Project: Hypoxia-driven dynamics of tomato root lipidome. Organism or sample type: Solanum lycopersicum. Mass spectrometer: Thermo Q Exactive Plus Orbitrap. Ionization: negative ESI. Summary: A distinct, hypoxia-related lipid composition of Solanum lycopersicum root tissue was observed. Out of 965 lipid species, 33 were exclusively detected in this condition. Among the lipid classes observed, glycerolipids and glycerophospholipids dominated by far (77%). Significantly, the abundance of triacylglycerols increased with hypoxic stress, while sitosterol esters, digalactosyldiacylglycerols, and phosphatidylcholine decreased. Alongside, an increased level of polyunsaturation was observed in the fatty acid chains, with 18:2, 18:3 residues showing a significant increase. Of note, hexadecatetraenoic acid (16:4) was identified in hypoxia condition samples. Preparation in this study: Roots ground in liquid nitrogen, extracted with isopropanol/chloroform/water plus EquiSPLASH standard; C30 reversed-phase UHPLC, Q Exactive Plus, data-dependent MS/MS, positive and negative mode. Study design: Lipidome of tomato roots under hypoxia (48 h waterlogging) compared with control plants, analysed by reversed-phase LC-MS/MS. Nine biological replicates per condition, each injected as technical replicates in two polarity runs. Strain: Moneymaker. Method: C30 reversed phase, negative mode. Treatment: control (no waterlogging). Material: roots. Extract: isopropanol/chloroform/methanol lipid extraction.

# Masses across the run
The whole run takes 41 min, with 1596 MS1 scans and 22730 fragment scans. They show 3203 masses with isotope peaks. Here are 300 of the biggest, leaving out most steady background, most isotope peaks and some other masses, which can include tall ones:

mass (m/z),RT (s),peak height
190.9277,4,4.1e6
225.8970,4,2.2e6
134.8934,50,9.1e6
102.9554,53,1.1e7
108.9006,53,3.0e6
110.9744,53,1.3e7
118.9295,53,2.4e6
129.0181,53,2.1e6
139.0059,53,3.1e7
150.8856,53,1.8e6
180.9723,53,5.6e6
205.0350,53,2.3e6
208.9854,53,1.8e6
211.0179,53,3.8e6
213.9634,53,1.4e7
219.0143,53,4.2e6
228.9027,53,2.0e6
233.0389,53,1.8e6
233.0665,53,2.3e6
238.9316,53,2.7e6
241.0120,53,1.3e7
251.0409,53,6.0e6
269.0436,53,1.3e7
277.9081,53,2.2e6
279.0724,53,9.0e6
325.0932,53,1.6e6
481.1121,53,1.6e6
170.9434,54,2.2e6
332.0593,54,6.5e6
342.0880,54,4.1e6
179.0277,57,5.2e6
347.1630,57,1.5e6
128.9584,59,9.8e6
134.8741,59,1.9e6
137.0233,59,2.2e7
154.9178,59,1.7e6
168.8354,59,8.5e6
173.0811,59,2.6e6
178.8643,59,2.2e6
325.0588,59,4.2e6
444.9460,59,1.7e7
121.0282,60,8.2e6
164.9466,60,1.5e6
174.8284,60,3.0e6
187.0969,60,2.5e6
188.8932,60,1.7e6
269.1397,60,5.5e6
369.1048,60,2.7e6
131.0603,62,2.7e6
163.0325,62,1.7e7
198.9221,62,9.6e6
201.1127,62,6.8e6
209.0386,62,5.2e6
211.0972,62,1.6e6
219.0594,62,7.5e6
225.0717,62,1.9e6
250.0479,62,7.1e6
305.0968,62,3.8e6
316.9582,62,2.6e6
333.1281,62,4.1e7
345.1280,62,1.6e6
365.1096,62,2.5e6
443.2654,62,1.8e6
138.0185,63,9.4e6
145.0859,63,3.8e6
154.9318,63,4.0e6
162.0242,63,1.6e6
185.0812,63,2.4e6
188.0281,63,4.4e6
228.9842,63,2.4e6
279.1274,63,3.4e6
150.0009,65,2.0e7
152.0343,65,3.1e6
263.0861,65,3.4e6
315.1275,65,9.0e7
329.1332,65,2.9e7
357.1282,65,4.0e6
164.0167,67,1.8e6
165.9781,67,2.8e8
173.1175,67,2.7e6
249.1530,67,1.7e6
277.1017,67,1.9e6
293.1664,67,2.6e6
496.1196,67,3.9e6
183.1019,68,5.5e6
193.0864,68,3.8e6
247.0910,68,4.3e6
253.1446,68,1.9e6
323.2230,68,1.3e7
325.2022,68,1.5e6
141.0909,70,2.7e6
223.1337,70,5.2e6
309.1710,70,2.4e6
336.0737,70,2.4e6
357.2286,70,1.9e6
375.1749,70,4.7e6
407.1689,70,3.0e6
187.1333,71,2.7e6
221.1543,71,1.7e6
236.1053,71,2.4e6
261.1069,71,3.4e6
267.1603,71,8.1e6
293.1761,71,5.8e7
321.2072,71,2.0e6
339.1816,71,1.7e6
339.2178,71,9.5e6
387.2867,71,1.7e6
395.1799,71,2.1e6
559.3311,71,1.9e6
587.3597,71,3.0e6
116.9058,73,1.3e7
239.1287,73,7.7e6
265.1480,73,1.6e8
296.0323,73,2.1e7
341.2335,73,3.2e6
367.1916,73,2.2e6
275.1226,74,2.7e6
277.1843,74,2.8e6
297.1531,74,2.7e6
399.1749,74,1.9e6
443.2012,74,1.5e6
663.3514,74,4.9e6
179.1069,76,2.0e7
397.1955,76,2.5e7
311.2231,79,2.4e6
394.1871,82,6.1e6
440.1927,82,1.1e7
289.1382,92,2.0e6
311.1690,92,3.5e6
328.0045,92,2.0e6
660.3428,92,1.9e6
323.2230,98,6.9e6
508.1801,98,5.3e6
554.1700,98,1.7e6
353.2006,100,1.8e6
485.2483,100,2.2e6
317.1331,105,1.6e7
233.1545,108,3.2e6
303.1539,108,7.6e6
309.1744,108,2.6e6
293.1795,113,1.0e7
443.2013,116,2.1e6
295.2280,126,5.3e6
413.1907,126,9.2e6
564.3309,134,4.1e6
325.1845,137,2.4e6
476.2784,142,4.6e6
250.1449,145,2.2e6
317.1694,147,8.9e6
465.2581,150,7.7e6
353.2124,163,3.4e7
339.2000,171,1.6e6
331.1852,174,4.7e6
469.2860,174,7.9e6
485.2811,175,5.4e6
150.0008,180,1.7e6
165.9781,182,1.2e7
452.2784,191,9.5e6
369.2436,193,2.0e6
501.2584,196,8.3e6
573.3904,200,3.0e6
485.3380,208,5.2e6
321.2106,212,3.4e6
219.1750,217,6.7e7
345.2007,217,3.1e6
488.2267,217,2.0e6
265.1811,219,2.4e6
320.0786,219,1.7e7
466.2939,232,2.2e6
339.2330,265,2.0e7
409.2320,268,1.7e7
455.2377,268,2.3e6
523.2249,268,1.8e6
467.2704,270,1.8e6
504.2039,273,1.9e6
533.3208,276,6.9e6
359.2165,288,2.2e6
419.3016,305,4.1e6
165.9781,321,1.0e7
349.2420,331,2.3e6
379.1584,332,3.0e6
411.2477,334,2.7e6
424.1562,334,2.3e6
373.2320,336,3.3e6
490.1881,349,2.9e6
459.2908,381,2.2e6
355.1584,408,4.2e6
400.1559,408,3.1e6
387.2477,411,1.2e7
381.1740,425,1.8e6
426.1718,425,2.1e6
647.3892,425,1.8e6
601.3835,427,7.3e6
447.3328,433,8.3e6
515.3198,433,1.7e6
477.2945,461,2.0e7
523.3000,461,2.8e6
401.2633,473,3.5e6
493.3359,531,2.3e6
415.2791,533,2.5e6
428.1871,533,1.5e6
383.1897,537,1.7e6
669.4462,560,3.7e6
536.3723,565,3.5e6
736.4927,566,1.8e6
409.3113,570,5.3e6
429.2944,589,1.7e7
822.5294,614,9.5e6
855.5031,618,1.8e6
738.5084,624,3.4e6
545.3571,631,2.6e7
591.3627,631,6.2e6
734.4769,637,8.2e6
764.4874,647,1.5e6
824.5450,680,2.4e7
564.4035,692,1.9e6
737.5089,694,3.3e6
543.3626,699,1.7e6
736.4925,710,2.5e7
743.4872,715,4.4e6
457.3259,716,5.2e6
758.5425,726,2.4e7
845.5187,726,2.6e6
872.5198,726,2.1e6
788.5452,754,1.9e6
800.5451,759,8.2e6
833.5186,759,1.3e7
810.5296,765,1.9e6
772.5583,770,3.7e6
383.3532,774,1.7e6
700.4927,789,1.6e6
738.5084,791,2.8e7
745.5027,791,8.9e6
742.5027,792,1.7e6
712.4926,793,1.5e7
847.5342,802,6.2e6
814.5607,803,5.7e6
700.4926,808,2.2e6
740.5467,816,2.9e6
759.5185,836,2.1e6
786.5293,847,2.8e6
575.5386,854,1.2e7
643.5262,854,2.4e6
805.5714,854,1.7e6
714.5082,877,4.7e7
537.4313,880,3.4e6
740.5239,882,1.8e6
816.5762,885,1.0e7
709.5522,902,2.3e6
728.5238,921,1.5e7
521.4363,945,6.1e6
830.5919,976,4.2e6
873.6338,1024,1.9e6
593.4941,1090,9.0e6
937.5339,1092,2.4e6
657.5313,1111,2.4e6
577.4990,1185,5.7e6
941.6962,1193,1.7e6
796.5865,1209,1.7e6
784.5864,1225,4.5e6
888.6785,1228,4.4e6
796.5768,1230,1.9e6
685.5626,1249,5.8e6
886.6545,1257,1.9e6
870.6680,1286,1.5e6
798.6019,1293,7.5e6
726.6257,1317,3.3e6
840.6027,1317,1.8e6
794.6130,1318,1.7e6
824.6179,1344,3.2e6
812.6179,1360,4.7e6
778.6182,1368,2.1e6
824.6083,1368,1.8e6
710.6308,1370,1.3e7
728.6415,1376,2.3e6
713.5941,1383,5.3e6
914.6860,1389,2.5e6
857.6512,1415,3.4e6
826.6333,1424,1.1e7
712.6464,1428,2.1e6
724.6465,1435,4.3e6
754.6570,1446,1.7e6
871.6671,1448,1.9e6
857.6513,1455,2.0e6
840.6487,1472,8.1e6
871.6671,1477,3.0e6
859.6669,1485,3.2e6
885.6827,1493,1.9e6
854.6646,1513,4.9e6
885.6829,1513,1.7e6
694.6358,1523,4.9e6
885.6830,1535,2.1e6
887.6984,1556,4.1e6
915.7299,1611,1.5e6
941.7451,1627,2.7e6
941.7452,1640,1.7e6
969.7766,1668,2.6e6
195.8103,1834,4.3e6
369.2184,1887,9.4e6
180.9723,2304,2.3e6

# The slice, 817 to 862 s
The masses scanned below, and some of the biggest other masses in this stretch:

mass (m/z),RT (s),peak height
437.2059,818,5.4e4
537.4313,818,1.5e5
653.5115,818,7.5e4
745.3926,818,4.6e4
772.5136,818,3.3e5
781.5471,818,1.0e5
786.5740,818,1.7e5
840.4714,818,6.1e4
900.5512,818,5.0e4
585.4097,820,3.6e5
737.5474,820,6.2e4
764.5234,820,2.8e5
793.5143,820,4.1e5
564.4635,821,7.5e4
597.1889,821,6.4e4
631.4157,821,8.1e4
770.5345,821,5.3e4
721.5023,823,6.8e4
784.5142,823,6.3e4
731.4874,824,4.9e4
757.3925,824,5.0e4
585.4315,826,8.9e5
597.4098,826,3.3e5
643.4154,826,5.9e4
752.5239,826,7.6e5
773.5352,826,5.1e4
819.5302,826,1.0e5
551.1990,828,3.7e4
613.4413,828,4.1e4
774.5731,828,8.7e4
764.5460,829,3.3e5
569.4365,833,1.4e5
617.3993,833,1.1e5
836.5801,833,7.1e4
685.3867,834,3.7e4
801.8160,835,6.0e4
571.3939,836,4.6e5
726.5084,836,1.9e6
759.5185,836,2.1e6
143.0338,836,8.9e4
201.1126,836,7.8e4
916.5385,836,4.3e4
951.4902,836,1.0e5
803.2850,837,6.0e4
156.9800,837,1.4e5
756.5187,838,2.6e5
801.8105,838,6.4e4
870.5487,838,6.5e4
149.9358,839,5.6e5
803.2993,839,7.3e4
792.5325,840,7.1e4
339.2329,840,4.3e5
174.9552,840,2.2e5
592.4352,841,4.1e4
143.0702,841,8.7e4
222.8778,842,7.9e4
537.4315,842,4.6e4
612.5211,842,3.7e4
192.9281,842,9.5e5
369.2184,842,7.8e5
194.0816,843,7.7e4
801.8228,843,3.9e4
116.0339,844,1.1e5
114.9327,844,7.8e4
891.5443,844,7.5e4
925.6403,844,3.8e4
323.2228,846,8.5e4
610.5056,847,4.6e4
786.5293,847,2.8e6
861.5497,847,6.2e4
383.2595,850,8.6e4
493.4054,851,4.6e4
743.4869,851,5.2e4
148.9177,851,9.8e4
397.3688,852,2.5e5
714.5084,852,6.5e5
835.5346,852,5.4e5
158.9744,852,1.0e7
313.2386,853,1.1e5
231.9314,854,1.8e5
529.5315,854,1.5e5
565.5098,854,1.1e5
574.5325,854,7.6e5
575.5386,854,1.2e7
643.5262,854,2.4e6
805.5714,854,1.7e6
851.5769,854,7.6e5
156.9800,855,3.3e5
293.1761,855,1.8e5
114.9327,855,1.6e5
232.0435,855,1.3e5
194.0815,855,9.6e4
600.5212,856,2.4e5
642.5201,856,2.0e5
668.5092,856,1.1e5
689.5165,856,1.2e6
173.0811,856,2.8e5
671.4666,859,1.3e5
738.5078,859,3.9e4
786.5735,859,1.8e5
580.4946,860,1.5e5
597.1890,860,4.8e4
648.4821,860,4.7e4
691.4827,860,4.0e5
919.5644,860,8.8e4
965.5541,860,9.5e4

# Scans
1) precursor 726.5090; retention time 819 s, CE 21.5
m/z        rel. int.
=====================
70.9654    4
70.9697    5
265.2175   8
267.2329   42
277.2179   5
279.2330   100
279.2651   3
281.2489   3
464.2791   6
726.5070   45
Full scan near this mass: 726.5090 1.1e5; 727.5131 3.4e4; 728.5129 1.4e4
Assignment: Lipid: PE 17:1_18:2 (C40H74NO8P, [M-H]-).
Assigned peaks:
265.2175 = C17H29O2-
267.2329 = C17H31O2-
277.2179 = C18H29O2-
279.2330 = C18H31O2-
464.2791 = C22H43NO7P-
726.5070 = precursor

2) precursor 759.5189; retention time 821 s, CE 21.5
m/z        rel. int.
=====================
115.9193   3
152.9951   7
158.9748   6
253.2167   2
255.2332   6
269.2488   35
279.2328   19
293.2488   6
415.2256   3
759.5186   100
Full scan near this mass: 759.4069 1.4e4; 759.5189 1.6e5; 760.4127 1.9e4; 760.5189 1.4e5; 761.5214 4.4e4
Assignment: phosphatidylglycerol (or its isomer BMP); PG 17:0_18:2; C41H77O10P; [M-H]-. Chain lengths come from the fragments; sn-positions and double-bond positions are open.
Assigned peaks:
152.9951 = C3H6O5P-
253.2167 = C16H29O2-
255.2332 = C16H31O2-
269.2488 = C17H33O2-
279.2328 = C18H31O2-
293.2488 = C19H33O2-
415.2256 = C21H36O6P-
759.5186 = precursor

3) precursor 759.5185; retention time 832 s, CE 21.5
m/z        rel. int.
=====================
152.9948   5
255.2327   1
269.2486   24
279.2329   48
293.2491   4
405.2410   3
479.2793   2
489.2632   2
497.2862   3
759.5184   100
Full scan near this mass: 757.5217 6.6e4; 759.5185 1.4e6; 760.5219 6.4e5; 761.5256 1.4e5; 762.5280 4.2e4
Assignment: Level 3: PG 17:0_18:2 | C41H77O10P | [M-H]-.
Assigned peaks:
152.9948 = C3H6O5P-
269.2486 = C17H33O2-
279.2329 = C18H31O2-
293.2491 = C19H33O2-
405.2410 = C20H38O6P-
759.5184 = precursor

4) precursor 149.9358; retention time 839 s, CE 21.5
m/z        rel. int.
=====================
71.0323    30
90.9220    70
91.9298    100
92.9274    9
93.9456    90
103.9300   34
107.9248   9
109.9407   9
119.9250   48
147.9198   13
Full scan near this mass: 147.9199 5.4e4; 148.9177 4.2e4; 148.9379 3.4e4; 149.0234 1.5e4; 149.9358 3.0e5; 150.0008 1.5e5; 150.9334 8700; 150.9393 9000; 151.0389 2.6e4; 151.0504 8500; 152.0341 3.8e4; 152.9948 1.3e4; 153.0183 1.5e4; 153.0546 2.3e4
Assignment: Reads as inorganic or metal-containing ion.

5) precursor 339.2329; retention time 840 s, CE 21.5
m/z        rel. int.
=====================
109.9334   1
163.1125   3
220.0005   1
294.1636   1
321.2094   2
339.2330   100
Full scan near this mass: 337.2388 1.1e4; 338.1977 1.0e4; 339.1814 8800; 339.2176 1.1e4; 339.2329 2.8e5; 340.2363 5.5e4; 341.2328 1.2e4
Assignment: Best ion formula, uncertain: C23H31O2-.

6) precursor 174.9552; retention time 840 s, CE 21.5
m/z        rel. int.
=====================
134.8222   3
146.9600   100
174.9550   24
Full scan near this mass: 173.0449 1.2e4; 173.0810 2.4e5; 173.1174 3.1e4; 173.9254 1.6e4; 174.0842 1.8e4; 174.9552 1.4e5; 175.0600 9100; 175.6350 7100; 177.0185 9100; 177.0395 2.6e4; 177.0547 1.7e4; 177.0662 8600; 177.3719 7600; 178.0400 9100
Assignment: Reads as inorganic or metal-containing ion. This scan alone may not settle the call.

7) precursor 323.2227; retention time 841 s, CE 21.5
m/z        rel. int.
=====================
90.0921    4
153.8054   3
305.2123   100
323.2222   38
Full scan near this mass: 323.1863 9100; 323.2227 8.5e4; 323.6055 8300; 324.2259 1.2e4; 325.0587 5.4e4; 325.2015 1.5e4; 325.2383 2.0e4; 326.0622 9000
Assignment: Best ion formula, uncertain: C19H31O4-.
Assigned peaks:
305.2123 = C19H29O3-
323.2222 = precursor

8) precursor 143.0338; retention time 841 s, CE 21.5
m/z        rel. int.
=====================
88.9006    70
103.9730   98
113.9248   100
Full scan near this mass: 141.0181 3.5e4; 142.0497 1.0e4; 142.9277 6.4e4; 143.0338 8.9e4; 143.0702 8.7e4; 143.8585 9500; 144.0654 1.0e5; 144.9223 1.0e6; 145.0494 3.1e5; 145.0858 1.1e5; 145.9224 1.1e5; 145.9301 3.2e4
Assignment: Reads as inorganic or metal-containing ion. This scan alone may not settle the call. The spectrum may be mixed.

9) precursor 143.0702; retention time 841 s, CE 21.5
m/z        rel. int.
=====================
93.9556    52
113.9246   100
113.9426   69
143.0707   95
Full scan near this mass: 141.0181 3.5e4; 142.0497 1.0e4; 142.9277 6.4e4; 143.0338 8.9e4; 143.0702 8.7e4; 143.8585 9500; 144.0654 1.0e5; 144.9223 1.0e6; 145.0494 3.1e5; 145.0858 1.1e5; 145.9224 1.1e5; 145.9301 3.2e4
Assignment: Reads as inorganic or metal-containing ion. This scan alone may not settle the call. The spectrum may be mixed.

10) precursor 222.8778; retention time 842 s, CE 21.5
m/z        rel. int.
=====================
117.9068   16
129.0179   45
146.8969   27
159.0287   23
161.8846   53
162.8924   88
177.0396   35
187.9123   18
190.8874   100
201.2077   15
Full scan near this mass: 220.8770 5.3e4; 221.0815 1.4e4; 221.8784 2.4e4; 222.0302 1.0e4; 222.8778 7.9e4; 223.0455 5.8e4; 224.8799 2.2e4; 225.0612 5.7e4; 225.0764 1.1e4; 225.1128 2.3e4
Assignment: Reads as inorganic or metal-containing ion.

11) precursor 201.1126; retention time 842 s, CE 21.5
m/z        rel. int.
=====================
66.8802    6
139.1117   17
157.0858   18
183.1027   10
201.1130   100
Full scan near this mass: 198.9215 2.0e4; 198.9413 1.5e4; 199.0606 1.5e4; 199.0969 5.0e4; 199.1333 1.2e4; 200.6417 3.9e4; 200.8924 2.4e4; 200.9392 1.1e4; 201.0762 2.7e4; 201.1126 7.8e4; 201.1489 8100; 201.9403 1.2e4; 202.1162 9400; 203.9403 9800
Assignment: Best ion formula, uncertain: C10H17O4-. This scan alone may not settle the call. The spectrum may be mixed.

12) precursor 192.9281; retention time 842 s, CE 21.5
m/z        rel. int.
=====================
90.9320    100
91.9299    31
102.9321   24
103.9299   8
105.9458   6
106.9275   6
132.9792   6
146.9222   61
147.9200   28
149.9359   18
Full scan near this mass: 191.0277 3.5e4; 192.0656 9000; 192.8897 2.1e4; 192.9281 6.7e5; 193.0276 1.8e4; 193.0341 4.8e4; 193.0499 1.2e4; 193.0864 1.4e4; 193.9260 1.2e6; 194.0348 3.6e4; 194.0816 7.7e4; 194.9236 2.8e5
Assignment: Reads as inorganic or metal-containing ion.

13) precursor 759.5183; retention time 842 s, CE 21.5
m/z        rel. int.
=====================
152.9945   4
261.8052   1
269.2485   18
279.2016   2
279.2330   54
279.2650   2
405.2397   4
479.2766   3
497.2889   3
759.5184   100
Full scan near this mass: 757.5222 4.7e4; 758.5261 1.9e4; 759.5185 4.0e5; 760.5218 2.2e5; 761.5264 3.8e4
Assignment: Level 3: PG 17:0_18:2 | C41H77O10P | [M-H]-. Double-bond positions are not determined.
Assigned peaks:
269.2485 = C17H33O2-
279.2330 = C18H31O2-
479.2766 = C23H44O8P-
497.2889 = C23H46O9P-
759.5184 = precursor

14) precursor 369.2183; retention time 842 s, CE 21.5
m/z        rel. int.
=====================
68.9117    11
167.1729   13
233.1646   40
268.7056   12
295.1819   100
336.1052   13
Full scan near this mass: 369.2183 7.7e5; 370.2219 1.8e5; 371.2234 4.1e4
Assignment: Best ion formula, uncertain: C22H29N2O3-. This scan alone may not settle the call.
Assigned peaks:
295.1819 = C19H23N2O-

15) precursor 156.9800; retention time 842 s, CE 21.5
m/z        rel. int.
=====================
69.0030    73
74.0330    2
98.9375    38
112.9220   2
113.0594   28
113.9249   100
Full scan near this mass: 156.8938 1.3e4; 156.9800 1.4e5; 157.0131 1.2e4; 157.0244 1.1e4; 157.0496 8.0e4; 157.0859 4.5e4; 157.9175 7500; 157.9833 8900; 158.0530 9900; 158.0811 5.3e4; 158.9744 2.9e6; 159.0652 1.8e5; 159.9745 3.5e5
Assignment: Reads as inorganic or metal-containing ion. The spectrum may be mixed.

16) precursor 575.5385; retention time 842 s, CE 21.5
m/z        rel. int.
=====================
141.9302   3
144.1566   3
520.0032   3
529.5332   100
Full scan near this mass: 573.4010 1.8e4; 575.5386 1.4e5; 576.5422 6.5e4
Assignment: Reads as inorganic or metal-containing ion.

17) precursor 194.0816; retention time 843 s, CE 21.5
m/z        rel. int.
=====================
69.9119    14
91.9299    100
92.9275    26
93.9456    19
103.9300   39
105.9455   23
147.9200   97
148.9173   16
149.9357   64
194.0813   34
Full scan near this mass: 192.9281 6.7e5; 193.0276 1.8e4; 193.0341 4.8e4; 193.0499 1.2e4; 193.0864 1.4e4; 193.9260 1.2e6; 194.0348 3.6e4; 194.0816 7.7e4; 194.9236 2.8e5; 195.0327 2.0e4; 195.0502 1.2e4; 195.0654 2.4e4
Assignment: Reads as inorganic or metal-containing ion. The spectrum may be mixed.

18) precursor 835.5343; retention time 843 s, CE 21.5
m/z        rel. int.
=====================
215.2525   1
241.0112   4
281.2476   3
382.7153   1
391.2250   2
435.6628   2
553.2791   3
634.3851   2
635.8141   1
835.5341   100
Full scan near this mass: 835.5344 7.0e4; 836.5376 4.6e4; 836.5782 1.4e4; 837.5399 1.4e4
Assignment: Ion C43H80O13P-, likely [M-H]- of C43H81O13P; structure open. Likely class: Glycerophospholipids.
Assigned peaks:
241.0112 = C6H10O8P-
281.2476 = C18H33O2-
391.2250 = C19H36O6P-
553.2791 = C25H46O11P-
634.3851 = C32H59O10P-•
835.5341 = precursor

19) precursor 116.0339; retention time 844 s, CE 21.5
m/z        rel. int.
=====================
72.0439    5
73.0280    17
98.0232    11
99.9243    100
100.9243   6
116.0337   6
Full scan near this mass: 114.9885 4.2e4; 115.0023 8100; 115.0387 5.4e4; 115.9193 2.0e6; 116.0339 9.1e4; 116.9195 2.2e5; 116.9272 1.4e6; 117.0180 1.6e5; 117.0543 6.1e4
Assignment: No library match. No confident formula. The spectrum may be mixed.

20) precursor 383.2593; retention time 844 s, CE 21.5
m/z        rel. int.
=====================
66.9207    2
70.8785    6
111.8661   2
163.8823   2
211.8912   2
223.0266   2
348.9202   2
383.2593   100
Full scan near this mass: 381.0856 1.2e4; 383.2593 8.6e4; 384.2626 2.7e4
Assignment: The ion is C25H35O3-. This scan alone may not settle the call.

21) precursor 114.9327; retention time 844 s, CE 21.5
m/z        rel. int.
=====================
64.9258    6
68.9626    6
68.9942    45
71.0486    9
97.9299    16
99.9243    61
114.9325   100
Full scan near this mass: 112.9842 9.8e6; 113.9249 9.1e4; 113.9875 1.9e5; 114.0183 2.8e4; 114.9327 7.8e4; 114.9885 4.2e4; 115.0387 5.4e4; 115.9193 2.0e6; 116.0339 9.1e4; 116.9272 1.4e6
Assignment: Reads as inorganic or metal-containing ion. This scan alone may not settle the call. The spectrum may be mixed.

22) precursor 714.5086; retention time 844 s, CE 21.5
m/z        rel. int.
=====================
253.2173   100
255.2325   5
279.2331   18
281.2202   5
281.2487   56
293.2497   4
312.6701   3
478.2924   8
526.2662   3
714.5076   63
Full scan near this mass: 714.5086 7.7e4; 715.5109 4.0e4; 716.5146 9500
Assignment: Ion C39H73NO8P-, likely [M-H]- of C39H74NO8P; structure open. Likely class: Glycerophospholipids.
Assigned peaks:
253.2173 = C16H29O2-
255.2325 = C16H31O2-
279.2331 = C18H31O2-
281.2487 = C18H33O2-
478.2924 = C23H45NO7P-
714.5076 = precursor

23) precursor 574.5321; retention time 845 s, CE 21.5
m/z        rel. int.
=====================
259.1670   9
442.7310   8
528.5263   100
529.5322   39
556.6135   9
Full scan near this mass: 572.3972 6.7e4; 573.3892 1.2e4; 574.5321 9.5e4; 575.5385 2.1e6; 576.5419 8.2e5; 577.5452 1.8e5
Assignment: Reads as inorganic or metal-containing ion.

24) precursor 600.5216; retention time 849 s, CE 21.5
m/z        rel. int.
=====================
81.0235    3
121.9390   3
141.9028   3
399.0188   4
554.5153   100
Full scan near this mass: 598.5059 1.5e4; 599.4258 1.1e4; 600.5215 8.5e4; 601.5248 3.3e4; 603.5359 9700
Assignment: The ion is C35H70NO6-. Likely class: Sphingolipids.
Assigned peaks:
554.5153 = C34H68NO4-

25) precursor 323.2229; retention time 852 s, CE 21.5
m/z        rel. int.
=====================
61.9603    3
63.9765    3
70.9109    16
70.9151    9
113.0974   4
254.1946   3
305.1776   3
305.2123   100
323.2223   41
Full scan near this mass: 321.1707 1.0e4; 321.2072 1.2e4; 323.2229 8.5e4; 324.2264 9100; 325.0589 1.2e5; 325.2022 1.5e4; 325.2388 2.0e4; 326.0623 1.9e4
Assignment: The ion is C19H31O4-.
Assigned peaks:
305.2123 = C19H29O3-
323.2223 = precursor

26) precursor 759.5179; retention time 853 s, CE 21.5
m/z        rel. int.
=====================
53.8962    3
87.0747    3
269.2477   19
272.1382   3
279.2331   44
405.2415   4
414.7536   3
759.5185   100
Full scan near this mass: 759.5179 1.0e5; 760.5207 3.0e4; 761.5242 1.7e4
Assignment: Ion C41H76O10P-, likely [M-H]- of C41H77O10P; structure open. Likely class: Glycerophospholipids.
Assigned peaks:
269.2477 = C17H33O2-
279.2331 = C18H31O2-
405.2415 = C20H38O6P-
759.5185 = precursor

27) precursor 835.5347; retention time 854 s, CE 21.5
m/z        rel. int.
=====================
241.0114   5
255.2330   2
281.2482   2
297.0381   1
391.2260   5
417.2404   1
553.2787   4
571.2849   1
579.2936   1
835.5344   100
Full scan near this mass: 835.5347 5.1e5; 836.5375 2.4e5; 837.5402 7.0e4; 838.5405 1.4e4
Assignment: Level 3: PI 16:0_18:1 | C43H81O13P | [M-H]-. Chain lengths come from the fragments; sn-positions and double-bond positions are open.
Assigned peaks:
241.0114 = C6H10O8P-
255.2330 = C16H31O2-
281.2482 = C18H33O2-
297.0381 = C9H14O9P-
391.2260 = C19H36O6P-
417.2404 = C21H38O6P-
553.2787 = C25H46O11P-
579.2936 = C27H48O11P-
835.5344 = precursor

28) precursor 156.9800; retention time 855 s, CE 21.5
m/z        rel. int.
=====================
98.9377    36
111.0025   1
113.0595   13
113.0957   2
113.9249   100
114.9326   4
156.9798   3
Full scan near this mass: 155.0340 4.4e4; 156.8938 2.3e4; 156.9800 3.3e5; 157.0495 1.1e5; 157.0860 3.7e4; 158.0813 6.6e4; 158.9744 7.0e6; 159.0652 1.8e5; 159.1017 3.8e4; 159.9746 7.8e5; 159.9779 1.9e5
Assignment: Reads as inorganic or metal-containing ion.

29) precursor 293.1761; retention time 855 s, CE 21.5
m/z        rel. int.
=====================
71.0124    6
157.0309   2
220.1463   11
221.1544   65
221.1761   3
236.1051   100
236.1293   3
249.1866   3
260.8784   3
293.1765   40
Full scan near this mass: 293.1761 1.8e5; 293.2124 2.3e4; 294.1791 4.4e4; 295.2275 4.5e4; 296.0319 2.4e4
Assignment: The ion is C17H25O4-.
Assigned peaks:
220.1463 = C14H20O2-•
221.1544 = C14H21O2-
236.1051 = C13H16O4-•
293.1765 = precursor

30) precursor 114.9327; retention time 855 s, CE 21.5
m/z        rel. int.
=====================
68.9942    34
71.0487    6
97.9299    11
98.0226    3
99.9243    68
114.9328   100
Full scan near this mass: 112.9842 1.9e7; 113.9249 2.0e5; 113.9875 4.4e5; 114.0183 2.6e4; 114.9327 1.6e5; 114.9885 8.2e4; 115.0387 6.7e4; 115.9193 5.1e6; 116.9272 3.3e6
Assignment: Reads as inorganic or metal-containing ion. This scan alone may not settle the call.

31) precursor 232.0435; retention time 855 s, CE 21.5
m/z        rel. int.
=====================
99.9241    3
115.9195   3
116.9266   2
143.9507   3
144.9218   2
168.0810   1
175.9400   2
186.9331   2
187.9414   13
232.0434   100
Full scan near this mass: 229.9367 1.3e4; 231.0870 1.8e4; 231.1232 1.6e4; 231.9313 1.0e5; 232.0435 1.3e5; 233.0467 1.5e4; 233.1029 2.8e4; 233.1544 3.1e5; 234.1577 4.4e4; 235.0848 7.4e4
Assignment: Reads as inorganic or metal-containing ion.

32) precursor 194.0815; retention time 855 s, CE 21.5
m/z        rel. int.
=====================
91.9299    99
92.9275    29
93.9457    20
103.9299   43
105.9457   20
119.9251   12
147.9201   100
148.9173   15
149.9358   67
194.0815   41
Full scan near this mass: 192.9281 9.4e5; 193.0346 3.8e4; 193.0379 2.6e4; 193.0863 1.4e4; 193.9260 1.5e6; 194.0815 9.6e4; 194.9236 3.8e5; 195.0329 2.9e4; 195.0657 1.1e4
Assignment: Reads as inorganic or metal-containing ion. The spectrum may be mixed.

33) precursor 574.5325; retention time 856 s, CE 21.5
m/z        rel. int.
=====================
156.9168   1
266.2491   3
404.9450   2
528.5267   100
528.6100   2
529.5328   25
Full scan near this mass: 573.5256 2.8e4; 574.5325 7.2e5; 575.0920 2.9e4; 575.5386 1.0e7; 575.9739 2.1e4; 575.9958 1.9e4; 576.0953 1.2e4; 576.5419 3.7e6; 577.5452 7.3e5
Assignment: Reads as inorganic or metal-containing ion. This scan alone may not settle the call.

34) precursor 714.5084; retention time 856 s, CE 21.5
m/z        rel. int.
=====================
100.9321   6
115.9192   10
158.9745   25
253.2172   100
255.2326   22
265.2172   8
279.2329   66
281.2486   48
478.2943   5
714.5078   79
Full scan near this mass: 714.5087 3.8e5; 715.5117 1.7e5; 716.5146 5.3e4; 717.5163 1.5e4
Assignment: [M-H]- of PE 34:2, C39H74NO8P (rule-based lipid annotation). Sum composition; the individual chains are not resolved.
Assigned peaks:
253.2172 = C16H29O2-
255.2326 = C16H31O2-
265.2172 = C17H29O2-
279.2329 = C18H31O2-
281.2486 = C18H33O2-
478.2943 = C23H45NO7P-
714.5078 = precursor

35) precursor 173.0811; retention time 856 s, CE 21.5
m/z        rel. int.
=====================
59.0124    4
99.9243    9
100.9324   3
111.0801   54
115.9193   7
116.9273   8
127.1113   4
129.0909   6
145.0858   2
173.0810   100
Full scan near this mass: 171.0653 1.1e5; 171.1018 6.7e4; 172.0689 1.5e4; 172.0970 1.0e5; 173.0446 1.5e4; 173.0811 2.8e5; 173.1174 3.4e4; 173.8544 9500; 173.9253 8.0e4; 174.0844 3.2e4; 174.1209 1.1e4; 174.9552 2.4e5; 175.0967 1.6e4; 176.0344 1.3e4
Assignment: Reads as inorganic or metal-containing ion. This scan alone may not settle the call.

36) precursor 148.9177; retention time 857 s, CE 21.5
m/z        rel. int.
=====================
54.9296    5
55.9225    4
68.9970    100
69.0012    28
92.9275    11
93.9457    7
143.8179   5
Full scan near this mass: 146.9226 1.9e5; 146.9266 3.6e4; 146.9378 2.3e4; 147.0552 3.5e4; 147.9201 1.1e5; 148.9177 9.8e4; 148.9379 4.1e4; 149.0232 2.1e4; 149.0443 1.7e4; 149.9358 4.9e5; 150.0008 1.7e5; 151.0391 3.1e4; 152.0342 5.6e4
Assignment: Reads as inorganic or metal-containing ion. This scan alone may not settle the call.

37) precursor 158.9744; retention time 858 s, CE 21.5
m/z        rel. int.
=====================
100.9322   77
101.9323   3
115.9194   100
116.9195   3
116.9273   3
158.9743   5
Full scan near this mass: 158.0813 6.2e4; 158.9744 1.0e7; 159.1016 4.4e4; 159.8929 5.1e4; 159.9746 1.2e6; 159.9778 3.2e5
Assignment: Reads as inorganic or metal-containing ion.

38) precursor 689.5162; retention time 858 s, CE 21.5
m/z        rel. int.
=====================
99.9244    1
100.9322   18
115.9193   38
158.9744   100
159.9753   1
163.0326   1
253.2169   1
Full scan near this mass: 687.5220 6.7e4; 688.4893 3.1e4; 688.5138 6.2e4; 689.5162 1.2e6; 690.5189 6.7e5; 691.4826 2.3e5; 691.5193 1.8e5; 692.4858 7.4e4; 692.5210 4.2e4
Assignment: Reads as inorganic or metal-containing ion.

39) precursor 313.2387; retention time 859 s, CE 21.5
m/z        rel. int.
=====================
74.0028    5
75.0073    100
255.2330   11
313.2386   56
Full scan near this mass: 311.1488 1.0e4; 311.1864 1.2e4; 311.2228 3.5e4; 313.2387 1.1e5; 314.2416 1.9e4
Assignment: Ion C18H33O4-, likely [M-H]- of C18H34O4; structure open.

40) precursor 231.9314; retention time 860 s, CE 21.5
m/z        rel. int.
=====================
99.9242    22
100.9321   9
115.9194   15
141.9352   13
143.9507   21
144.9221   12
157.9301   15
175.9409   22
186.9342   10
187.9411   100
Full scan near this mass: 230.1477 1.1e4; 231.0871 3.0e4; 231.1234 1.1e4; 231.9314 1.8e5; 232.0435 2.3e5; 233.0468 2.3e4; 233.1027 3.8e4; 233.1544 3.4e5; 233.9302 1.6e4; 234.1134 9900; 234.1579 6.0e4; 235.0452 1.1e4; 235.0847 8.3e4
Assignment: Reads as inorganic or metal-containing ion. The spectrum may be mixed.

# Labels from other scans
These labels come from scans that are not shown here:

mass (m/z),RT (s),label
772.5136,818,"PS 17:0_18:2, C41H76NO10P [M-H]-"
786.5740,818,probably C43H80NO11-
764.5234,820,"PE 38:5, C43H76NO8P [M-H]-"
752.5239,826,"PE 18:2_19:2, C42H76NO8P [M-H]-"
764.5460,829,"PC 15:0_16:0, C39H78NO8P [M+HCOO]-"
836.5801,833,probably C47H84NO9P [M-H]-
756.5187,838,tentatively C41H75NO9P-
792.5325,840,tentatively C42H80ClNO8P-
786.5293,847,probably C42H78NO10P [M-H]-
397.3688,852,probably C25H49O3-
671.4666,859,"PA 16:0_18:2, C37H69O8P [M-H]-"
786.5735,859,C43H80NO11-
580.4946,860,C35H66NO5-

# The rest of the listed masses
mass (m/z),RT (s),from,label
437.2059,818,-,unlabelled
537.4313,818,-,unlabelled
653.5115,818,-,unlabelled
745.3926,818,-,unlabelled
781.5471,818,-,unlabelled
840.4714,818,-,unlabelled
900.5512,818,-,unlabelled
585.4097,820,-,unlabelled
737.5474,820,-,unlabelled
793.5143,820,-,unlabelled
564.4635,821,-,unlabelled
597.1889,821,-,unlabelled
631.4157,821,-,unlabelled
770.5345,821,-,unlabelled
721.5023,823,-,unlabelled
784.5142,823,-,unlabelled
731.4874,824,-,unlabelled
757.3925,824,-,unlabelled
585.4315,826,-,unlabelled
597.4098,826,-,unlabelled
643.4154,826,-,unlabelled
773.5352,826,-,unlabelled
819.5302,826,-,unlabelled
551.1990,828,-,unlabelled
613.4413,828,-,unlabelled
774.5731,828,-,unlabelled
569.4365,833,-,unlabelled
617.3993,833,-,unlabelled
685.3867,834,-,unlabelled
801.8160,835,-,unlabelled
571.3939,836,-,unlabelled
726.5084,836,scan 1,"PE 17:1_18:2, C40H74NO8P [M-H]-"
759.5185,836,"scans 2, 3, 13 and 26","PG 17:0_18:2 or its isomer BMP, C41H77O10P [M-H]-"
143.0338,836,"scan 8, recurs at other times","probably an inorganic or metal-containing ion (perhaps background, or a peak's tail)"
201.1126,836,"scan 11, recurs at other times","tentatively C10H17O4- (the spectrum may be mixed) (perhaps background, or a peak's tail)"
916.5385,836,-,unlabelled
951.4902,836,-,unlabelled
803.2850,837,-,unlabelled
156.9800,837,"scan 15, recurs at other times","probably an inorganic or metal-containing ion (perhaps background, or a peak's tail)"
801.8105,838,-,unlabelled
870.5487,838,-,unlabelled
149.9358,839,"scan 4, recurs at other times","probably an inorganic or metal-containing ion (perhaps background, or a peak's tail)"
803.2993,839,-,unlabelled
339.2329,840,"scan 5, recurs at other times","tentatively C23H31O2- (perhaps background, or a peak's tail)"
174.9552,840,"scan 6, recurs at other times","probably an inorganic or metal-containing ion (perhaps background, or a peak's tail)"
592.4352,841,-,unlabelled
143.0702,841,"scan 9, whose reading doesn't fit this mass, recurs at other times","unlabelled (perhaps background, or a peak's tail)"
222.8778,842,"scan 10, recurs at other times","probably an inorganic or metal-containing ion (perhaps background, or a peak's tail)"
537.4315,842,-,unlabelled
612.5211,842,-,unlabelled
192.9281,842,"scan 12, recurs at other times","probably an inorganic or metal-containing ion (perhaps background, or a peak's tail)"
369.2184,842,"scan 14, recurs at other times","tentatively C22H29N2O3- (perhaps background, or a peak's tail)"
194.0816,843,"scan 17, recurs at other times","probably an inorganic or metal-containing ion (perhaps background, or a peak's tail)"
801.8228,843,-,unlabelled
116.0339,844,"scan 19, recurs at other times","unlabelled (perhaps background, or a peak's tail)"
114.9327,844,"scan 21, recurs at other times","probably an inorganic or metal-containing ion (perhaps background, or a peak's tail)"
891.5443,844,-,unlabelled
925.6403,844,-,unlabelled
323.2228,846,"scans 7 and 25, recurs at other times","tentatively C19H31O4- (perhaps background, or a peak's tail)"
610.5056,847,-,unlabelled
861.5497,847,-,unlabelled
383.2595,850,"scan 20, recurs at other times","probably C25H35O3- (perhaps background, or a peak's tail)"
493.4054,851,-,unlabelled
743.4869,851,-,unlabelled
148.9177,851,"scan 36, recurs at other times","probably an inorganic or metal-containing ion (perhaps background, or a peak's tail)"
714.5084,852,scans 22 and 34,"PE 34:2, C39H74NO8P [M-H]-"
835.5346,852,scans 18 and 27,"PI 16:0_18:1, C43H81O13P [M-H]-"
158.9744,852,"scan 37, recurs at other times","probably an inorganic or metal-containing ion (perhaps background, or a peak's tail)"
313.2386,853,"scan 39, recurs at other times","probably C18H34O4 [M-H]- (perhaps background, or a peak's tail)"
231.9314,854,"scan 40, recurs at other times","probably an inorganic or metal-containing ion (perhaps background, or a peak's tail)"
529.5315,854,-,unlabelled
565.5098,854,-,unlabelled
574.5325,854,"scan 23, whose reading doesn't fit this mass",unlabelled
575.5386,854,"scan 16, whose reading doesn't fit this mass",unlabelled
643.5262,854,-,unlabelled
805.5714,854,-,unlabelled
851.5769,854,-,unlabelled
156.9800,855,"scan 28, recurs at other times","probably an inorganic or metal-containing ion (perhaps background, or a peak's tail)"
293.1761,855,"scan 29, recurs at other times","C17H25O4- (perhaps background, or a peak's tail)"
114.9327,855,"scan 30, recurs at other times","probably an inorganic or metal-containing ion (perhaps background, or a peak's tail)"
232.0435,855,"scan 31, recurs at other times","probably an inorganic or metal-containing ion (perhaps background, or a peak's tail)"
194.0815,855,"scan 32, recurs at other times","probably an inorganic or metal-containing ion (perhaps background, or a peak's tail)"
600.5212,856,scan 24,C35H70NO6-
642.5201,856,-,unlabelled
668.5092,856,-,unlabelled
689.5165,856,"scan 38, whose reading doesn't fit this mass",unlabelled
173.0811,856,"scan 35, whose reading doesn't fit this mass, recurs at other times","unlabelled (perhaps background, or a peak's tail)"
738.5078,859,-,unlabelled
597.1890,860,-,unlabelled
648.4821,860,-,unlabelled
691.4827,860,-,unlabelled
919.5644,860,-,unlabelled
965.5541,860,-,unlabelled